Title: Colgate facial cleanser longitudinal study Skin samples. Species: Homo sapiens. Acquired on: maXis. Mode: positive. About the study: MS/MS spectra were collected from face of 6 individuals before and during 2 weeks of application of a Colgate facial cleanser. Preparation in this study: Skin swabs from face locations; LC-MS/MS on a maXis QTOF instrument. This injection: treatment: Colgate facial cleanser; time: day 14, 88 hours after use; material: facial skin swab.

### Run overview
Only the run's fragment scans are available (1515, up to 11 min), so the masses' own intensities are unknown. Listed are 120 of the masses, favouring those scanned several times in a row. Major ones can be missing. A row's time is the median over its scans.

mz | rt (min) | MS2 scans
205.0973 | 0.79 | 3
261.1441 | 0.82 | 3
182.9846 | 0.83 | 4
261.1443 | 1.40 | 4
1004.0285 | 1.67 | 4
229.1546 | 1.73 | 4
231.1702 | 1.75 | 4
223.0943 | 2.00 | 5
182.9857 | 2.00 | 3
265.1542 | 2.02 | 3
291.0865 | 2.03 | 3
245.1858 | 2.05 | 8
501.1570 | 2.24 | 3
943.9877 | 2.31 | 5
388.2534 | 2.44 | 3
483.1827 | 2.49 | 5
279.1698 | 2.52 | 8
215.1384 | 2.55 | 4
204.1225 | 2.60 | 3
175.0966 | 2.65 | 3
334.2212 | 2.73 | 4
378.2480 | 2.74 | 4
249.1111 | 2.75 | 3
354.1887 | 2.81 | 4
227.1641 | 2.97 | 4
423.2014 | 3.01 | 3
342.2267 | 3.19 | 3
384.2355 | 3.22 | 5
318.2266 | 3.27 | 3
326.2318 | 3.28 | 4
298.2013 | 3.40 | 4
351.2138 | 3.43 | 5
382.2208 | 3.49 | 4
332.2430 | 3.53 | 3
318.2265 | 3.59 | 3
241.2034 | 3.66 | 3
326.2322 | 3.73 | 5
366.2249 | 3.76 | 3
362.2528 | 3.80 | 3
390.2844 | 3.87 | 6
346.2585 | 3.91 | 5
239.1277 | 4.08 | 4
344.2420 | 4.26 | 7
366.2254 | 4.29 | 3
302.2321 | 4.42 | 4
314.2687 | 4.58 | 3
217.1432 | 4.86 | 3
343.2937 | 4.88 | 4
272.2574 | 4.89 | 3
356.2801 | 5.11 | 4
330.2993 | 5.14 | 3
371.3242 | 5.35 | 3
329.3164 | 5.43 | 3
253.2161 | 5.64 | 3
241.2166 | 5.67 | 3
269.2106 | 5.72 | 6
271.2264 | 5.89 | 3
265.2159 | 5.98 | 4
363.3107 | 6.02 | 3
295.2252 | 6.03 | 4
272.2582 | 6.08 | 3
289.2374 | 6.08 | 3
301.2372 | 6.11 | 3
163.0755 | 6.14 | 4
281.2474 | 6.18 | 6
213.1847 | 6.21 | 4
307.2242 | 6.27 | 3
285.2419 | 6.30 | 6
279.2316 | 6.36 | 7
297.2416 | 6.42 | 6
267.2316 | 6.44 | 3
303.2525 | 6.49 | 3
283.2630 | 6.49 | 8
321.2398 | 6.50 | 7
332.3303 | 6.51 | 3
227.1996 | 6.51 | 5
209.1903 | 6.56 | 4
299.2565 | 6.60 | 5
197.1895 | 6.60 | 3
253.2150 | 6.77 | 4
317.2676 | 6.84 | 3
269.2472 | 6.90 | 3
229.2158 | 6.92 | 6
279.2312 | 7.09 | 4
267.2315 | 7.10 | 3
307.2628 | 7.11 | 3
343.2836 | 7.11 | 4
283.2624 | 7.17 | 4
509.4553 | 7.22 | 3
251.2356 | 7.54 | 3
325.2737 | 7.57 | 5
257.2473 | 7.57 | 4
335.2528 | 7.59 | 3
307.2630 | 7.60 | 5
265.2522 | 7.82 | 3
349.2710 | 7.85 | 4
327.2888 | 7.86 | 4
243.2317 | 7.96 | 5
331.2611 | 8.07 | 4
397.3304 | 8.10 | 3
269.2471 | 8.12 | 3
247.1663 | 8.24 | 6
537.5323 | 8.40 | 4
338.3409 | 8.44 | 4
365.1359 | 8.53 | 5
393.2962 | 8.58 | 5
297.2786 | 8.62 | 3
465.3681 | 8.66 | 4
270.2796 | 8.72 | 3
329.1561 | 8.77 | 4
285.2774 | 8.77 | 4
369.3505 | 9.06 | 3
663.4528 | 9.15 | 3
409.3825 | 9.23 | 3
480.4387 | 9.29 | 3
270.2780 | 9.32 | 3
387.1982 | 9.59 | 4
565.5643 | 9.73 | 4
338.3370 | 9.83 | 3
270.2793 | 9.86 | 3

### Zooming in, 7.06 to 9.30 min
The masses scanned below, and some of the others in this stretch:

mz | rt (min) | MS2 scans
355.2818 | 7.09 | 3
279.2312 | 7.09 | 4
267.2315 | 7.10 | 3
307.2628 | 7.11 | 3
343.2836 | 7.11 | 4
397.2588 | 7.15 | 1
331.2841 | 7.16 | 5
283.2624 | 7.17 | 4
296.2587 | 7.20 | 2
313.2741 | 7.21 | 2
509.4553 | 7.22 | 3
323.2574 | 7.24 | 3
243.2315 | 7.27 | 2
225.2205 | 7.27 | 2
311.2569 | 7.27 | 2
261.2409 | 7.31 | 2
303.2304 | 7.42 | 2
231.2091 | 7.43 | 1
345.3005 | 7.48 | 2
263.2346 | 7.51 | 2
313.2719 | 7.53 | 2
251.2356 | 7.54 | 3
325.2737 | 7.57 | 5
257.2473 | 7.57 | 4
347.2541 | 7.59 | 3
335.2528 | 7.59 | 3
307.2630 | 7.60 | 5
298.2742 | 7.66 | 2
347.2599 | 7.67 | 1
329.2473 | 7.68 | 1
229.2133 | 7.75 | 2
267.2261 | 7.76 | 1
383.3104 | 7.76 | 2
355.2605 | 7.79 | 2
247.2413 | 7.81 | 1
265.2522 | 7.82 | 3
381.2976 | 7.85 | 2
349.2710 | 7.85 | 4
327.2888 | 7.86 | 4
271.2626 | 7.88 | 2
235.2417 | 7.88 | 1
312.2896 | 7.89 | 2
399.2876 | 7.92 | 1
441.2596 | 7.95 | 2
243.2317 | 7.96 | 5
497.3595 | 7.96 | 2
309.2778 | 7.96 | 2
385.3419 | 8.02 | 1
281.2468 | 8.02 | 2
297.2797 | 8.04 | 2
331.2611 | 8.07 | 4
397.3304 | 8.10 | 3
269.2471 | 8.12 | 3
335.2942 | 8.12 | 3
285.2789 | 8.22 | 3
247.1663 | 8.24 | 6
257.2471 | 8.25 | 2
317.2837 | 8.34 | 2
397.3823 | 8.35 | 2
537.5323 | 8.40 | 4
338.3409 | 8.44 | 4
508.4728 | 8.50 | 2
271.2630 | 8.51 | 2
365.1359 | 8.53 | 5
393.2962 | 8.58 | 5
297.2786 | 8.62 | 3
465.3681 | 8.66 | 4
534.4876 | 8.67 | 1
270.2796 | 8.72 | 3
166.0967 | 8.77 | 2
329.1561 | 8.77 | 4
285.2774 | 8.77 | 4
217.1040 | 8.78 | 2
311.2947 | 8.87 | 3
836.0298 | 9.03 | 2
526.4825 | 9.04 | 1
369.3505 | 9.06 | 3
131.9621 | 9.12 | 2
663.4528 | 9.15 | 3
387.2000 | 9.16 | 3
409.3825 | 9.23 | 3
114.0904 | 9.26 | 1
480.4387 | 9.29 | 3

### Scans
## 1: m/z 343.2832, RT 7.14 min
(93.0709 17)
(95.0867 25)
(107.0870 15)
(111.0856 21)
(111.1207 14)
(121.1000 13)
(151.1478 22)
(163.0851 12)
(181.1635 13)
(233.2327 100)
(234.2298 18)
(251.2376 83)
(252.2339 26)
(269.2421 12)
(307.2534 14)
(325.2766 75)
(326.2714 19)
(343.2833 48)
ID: Fragment formulas: 251.2376 C17H31O+, 151.1478 C11H19+, 95.0867 C7H11+, 93.0709 C7H9+. Best ion formula, uncertain: C20H39O4+.

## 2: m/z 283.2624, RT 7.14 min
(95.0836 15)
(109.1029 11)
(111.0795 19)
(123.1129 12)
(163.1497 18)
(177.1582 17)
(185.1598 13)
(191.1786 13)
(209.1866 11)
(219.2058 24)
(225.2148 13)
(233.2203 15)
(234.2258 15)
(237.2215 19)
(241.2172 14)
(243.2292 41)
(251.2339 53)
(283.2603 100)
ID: Fragments: 241.2172 C15H29O2+, 237.2215 C16H29O+, 111.0795 C7H11O+. Ion formula C18H35O2+; adduct and structure open. Some main peaks are unassigned, so the spectrum may be mixed.

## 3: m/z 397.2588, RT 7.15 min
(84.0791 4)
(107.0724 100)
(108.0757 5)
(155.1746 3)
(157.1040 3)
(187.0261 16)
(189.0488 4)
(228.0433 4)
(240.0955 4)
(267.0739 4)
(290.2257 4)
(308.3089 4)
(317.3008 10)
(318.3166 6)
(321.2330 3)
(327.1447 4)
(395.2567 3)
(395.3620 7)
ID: Best ion formula, uncertain: C19H41O6S+. A better scan would help confirm this. Some main peaks are unassigned, so the spectrum may be mixed.

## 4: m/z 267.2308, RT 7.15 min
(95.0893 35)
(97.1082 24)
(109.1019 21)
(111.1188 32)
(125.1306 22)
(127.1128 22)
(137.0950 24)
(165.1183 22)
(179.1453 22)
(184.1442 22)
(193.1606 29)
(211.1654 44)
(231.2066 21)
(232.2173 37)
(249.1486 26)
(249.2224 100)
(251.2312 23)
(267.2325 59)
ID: C17H31O2+; most likely C17H30O2 as [M+H]+. No structure assigned.

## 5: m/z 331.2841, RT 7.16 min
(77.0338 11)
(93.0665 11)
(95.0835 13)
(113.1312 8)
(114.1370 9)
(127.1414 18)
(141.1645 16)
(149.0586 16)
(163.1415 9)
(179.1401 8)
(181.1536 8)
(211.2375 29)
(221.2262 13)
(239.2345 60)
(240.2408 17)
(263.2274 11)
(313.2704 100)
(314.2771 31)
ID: Assigned product ions: 221.2262 C16H29+, 141.1645 C10H21+, 113.1312 C8H17+. C19H39O4+; most likely C19H38O4 as [M+H]+. No structure assigned.

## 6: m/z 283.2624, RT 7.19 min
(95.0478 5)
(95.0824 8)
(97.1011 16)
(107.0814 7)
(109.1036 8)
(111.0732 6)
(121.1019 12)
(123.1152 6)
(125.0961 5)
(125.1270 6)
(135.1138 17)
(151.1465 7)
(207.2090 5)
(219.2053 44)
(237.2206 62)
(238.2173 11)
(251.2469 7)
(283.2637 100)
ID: Peaks explained: 237.2206 C16H29O+, 207.2090 C15H27+, 125.0961 C8H13O+, 121.1019 C9H13+, 97.1011 C7H13+, 95.0478 C6H7O+. Likely the lipid FA 16:1 ethyl ester (C18H34O2, [M+H]+).

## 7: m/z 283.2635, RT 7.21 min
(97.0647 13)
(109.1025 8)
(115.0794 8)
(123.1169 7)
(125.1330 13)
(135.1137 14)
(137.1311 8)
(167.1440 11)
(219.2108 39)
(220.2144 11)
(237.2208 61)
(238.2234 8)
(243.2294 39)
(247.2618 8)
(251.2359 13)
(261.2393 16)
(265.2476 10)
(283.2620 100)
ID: Likely the lipid FA 16:1 ethyl ester (C18H34O2, [M+H]+). A better scan would help confirm this. (p = 0.70)

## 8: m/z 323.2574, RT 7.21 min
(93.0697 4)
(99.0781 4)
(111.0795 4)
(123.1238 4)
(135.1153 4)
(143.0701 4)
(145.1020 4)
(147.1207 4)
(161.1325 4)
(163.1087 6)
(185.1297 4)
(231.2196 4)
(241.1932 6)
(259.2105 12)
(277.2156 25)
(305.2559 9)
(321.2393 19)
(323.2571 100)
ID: Fragments: 277.2156 C18H29O2+, 241.1932 C18H25+, 145.1020 C11H13+. Ion formula C20H35O3+; adduct and structure open.

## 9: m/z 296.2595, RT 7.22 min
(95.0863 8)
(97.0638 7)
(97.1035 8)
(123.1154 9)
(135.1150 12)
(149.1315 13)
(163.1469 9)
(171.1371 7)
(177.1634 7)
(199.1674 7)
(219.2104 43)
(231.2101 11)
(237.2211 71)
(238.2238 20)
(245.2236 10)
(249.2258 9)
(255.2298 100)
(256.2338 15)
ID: Best ion formula, uncertain: C18H34NO2+. A better scan would help confirm this. (p = 0.77)

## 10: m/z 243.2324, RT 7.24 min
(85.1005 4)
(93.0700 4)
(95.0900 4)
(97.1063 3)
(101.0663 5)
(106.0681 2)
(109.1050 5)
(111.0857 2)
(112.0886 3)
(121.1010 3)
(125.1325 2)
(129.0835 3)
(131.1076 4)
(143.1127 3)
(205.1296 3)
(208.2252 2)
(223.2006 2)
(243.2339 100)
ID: Small ions: 131.1076 C7H15O2+, 125.1325 C9H17+, 85.1005 C6H13+.

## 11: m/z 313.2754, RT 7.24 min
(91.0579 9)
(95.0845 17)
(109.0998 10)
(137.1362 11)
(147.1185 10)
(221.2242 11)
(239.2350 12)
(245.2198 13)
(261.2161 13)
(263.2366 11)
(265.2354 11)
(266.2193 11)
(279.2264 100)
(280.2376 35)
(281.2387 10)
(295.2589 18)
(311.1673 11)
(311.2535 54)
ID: No confident match or formula.

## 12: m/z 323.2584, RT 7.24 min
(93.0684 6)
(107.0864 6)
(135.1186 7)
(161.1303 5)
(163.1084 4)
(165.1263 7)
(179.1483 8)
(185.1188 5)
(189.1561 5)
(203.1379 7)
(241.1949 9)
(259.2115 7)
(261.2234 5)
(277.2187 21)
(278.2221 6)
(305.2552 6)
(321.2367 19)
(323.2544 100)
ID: Small ions: 107.0864 C8H11+.

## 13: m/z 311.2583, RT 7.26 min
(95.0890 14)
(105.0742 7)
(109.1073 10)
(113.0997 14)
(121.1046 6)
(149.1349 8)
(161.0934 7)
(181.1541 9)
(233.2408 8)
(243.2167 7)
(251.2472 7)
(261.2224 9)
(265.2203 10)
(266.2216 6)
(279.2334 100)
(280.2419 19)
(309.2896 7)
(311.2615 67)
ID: Formula candidates: C19H35O3+ 0.16. Losses from the precursor: CH4O to 279.2334.

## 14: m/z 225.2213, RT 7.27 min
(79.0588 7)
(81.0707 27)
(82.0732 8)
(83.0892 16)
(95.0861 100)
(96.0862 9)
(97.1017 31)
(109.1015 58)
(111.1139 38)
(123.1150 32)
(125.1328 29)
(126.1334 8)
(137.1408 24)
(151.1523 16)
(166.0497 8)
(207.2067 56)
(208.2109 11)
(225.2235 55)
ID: Small ions: 125.1328 C9H17+, 109.1015 C8H13+, 97.1017 C7H13+, 95.0861 C7H11+, 81.0707 C6H9+.

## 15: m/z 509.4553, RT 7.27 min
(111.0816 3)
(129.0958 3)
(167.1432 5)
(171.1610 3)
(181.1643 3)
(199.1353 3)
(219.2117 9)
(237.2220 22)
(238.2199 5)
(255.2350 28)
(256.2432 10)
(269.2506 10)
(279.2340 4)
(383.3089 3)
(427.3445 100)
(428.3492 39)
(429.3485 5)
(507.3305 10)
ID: Best ion formula, uncertain: C32H61O4+. A better scan would help confirm this. Some main peaks are unassigned, so the spectrum may be mixed.

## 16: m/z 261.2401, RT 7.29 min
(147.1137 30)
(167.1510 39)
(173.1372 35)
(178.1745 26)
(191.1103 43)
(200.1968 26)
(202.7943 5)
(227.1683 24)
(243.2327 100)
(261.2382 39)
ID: Best ion formula, uncertain: C15H33O3+. A better scan would help confirm this.

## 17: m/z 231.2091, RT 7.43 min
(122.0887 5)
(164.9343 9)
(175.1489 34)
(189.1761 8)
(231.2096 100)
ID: Ion formula C17H27+; adduct and structure open. A better scan would help confirm this. (p = 0.93)

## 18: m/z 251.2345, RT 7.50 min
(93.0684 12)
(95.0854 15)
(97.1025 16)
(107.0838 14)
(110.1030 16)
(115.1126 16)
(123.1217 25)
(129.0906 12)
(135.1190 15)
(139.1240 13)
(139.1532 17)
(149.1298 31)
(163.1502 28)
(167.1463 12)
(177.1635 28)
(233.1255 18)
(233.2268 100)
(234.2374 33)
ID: Small ions: 115.1126 C7H15O+.

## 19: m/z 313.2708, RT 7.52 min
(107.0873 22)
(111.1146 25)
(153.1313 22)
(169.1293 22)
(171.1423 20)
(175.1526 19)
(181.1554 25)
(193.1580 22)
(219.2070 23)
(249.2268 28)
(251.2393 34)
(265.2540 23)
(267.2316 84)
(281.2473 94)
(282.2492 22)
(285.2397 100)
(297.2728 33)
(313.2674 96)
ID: Losses from the precursor: C2H4 to 285.2397.

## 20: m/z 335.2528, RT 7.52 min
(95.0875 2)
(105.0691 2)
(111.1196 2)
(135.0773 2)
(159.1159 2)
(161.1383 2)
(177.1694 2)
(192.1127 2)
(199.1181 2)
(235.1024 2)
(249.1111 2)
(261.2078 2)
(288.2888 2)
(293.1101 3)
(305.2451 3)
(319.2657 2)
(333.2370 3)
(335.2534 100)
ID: Best ion formula, uncertain: C19H36NaO3+. Another ion of the same compound would help confirm this.

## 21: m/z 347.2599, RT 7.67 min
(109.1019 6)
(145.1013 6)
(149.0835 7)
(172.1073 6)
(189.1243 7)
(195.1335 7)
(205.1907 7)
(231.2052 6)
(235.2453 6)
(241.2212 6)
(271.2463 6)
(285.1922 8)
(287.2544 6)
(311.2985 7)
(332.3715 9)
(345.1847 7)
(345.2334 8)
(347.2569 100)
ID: Small ions: 145.1013 C11H13+, 109.1019 C8H13+.

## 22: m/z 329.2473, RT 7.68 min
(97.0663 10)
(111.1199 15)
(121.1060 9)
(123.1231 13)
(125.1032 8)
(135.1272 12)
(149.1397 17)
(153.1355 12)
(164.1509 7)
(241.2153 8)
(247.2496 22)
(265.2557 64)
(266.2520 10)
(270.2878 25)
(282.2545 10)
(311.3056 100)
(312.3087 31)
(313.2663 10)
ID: Unassigned.

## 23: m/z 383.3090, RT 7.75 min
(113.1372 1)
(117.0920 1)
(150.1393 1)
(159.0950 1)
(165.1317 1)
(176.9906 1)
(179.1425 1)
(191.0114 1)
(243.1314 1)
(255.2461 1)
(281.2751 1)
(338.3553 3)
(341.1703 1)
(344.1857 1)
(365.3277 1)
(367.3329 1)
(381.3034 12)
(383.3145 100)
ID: Best ion formula, uncertain: C21H44NaO4+. Another ion of the same compound would help confirm this.

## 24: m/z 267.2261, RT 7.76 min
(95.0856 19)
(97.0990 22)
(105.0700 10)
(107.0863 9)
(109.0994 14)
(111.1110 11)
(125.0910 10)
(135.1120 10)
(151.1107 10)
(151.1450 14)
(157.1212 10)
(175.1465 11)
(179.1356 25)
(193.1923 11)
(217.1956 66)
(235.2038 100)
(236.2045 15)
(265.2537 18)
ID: Small ions: 135.1120 C5H15N2O2+.

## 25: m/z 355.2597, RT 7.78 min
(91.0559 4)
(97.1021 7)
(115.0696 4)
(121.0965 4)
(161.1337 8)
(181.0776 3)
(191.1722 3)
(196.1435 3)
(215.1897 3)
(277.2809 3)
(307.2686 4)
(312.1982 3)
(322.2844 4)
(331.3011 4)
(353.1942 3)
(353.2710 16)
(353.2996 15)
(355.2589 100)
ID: Small ions: 121.0965 C4H13N2O2+, 97.1021 C7H13+.

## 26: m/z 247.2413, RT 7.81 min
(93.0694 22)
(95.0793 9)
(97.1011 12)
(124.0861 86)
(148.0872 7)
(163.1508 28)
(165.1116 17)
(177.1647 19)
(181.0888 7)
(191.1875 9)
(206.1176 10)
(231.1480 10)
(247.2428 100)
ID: Best ion formula, uncertain: C18H31+. Another ion of the same compound would help confirm this.

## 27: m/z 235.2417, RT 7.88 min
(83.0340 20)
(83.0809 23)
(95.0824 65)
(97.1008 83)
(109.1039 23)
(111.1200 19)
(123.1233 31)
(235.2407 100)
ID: Ion formula C17H31+; adduct and structure open.

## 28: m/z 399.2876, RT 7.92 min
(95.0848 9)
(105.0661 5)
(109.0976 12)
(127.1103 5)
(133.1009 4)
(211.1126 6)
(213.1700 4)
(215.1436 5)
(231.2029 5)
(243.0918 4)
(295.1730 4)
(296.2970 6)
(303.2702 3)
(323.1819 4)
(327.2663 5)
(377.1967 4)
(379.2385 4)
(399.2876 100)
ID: Best ion formula, uncertain: C24H40NaO3+. Another ion of the same compound would help confirm this.

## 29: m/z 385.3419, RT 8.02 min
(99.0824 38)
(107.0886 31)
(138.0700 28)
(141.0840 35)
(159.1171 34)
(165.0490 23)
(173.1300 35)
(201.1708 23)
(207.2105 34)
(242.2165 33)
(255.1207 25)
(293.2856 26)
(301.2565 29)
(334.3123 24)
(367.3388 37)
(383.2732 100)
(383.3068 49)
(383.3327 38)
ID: Small ions: 159.1171 C12H15+.

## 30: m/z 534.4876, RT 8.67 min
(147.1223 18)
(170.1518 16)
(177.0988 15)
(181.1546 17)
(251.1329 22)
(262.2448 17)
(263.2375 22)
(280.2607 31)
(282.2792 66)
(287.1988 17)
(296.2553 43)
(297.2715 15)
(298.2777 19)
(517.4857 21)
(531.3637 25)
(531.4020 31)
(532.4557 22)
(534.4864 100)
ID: Fragments: 287.1988 C19H27O2+, 282.2792 C18H36NO+, 280.2607 C18H34NO+, 263.2375 C18H31O+. Best ion formula, uncertain: C34H64NO3+.

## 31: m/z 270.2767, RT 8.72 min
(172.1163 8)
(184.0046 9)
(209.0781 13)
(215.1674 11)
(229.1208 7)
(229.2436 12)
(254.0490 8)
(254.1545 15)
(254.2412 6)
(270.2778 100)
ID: Best ion formula, uncertain: C17H36NO+. A better scan would help confirm this.

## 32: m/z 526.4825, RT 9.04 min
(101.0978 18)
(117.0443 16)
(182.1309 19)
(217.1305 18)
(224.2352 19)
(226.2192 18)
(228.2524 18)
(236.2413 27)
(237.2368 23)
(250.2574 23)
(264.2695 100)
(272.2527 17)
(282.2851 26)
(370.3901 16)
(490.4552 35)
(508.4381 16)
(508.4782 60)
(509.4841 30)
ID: Fragments: 264.2695 C18H34N+, 224.2352 C15H30N+. Best ion formula, uncertain: C32H64NO4+.

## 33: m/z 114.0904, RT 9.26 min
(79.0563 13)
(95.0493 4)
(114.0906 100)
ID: Best ion formula, uncertain: C6H12NO+. A better scan would help confirm this.

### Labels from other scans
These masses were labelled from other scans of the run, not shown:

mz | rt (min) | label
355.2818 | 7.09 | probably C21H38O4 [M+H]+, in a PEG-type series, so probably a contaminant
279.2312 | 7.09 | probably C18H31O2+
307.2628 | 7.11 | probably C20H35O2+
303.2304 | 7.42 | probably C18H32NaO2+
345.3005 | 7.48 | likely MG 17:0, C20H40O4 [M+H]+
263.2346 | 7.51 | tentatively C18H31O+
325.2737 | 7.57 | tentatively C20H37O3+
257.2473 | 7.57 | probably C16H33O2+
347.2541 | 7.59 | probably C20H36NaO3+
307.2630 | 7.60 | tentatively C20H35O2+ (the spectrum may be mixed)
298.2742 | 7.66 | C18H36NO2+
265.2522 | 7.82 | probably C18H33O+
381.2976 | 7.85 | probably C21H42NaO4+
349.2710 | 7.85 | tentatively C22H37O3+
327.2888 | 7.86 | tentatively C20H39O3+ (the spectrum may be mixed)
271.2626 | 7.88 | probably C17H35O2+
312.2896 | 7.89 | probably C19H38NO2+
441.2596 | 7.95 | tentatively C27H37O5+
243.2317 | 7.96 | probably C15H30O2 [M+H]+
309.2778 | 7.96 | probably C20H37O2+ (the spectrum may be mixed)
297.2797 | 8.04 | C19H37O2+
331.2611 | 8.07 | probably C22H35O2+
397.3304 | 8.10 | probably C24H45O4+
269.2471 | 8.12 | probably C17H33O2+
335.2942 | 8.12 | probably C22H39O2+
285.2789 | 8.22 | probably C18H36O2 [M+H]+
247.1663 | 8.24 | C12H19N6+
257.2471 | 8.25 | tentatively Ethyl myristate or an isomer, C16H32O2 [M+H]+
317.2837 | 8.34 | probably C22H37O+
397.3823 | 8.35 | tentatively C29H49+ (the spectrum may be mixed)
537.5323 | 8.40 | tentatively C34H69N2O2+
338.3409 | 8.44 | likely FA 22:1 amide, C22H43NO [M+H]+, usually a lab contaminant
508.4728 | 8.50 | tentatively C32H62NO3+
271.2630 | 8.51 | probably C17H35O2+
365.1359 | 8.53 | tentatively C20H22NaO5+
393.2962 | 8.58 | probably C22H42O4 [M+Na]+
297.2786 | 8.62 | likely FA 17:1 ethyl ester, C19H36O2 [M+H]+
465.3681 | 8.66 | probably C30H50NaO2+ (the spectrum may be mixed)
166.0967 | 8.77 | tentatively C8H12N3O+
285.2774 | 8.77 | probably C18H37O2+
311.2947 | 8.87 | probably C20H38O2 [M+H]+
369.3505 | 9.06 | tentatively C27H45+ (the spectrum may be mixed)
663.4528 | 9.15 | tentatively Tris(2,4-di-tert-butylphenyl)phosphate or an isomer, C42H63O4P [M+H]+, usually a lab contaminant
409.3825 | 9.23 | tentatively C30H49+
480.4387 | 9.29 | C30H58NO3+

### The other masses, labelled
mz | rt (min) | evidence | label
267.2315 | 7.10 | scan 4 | probably C17H30O2 [M+H]+, in a PEG-type series, so probably a contaminant
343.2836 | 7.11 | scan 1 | tentatively C20H39O4+
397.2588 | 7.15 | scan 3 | tentatively C19H41O6S+ (the spectrum may be mixed)
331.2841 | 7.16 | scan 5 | probably C19H38O4 [M+H]+
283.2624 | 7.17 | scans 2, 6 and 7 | likely FA 16:1 ethyl ester, C18H34O2 [M+H]+
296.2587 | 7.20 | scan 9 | tentatively C18H34NO2+
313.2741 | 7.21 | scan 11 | unknown
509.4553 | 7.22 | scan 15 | tentatively C32H61O4+ (the spectrum may be mixed)
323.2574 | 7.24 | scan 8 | probably C20H35O3+
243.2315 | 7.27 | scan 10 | unknown
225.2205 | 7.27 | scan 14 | unknown
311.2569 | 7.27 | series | probably an ethoxylated polymer, in a series with steps of C2H4O
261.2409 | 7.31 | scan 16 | tentatively C15H33O3+
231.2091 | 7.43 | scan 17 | probably C17H27+
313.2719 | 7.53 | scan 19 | unknown
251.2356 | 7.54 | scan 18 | unknown
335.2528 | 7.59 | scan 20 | tentatively C19H36NaO3+
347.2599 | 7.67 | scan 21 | unknown
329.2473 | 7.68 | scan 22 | unknown
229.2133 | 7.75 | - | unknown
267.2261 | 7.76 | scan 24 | unknown
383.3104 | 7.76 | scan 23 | tentatively C21H44NaO4+
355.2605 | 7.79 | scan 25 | unknown
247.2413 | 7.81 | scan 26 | tentatively C18H31+
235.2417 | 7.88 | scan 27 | probably C17H31+
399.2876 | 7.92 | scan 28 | tentatively C24H40NaO3+
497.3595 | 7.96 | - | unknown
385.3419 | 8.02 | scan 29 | unknown
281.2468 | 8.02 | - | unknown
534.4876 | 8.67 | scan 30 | tentatively C34H64NO3+
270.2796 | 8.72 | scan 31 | tentatively C17H36NO+
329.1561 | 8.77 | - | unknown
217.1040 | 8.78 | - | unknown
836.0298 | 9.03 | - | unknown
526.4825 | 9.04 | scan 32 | tentatively C32H64NO4+
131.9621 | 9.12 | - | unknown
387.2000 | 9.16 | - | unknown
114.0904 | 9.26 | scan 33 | tentatively C6H12NO+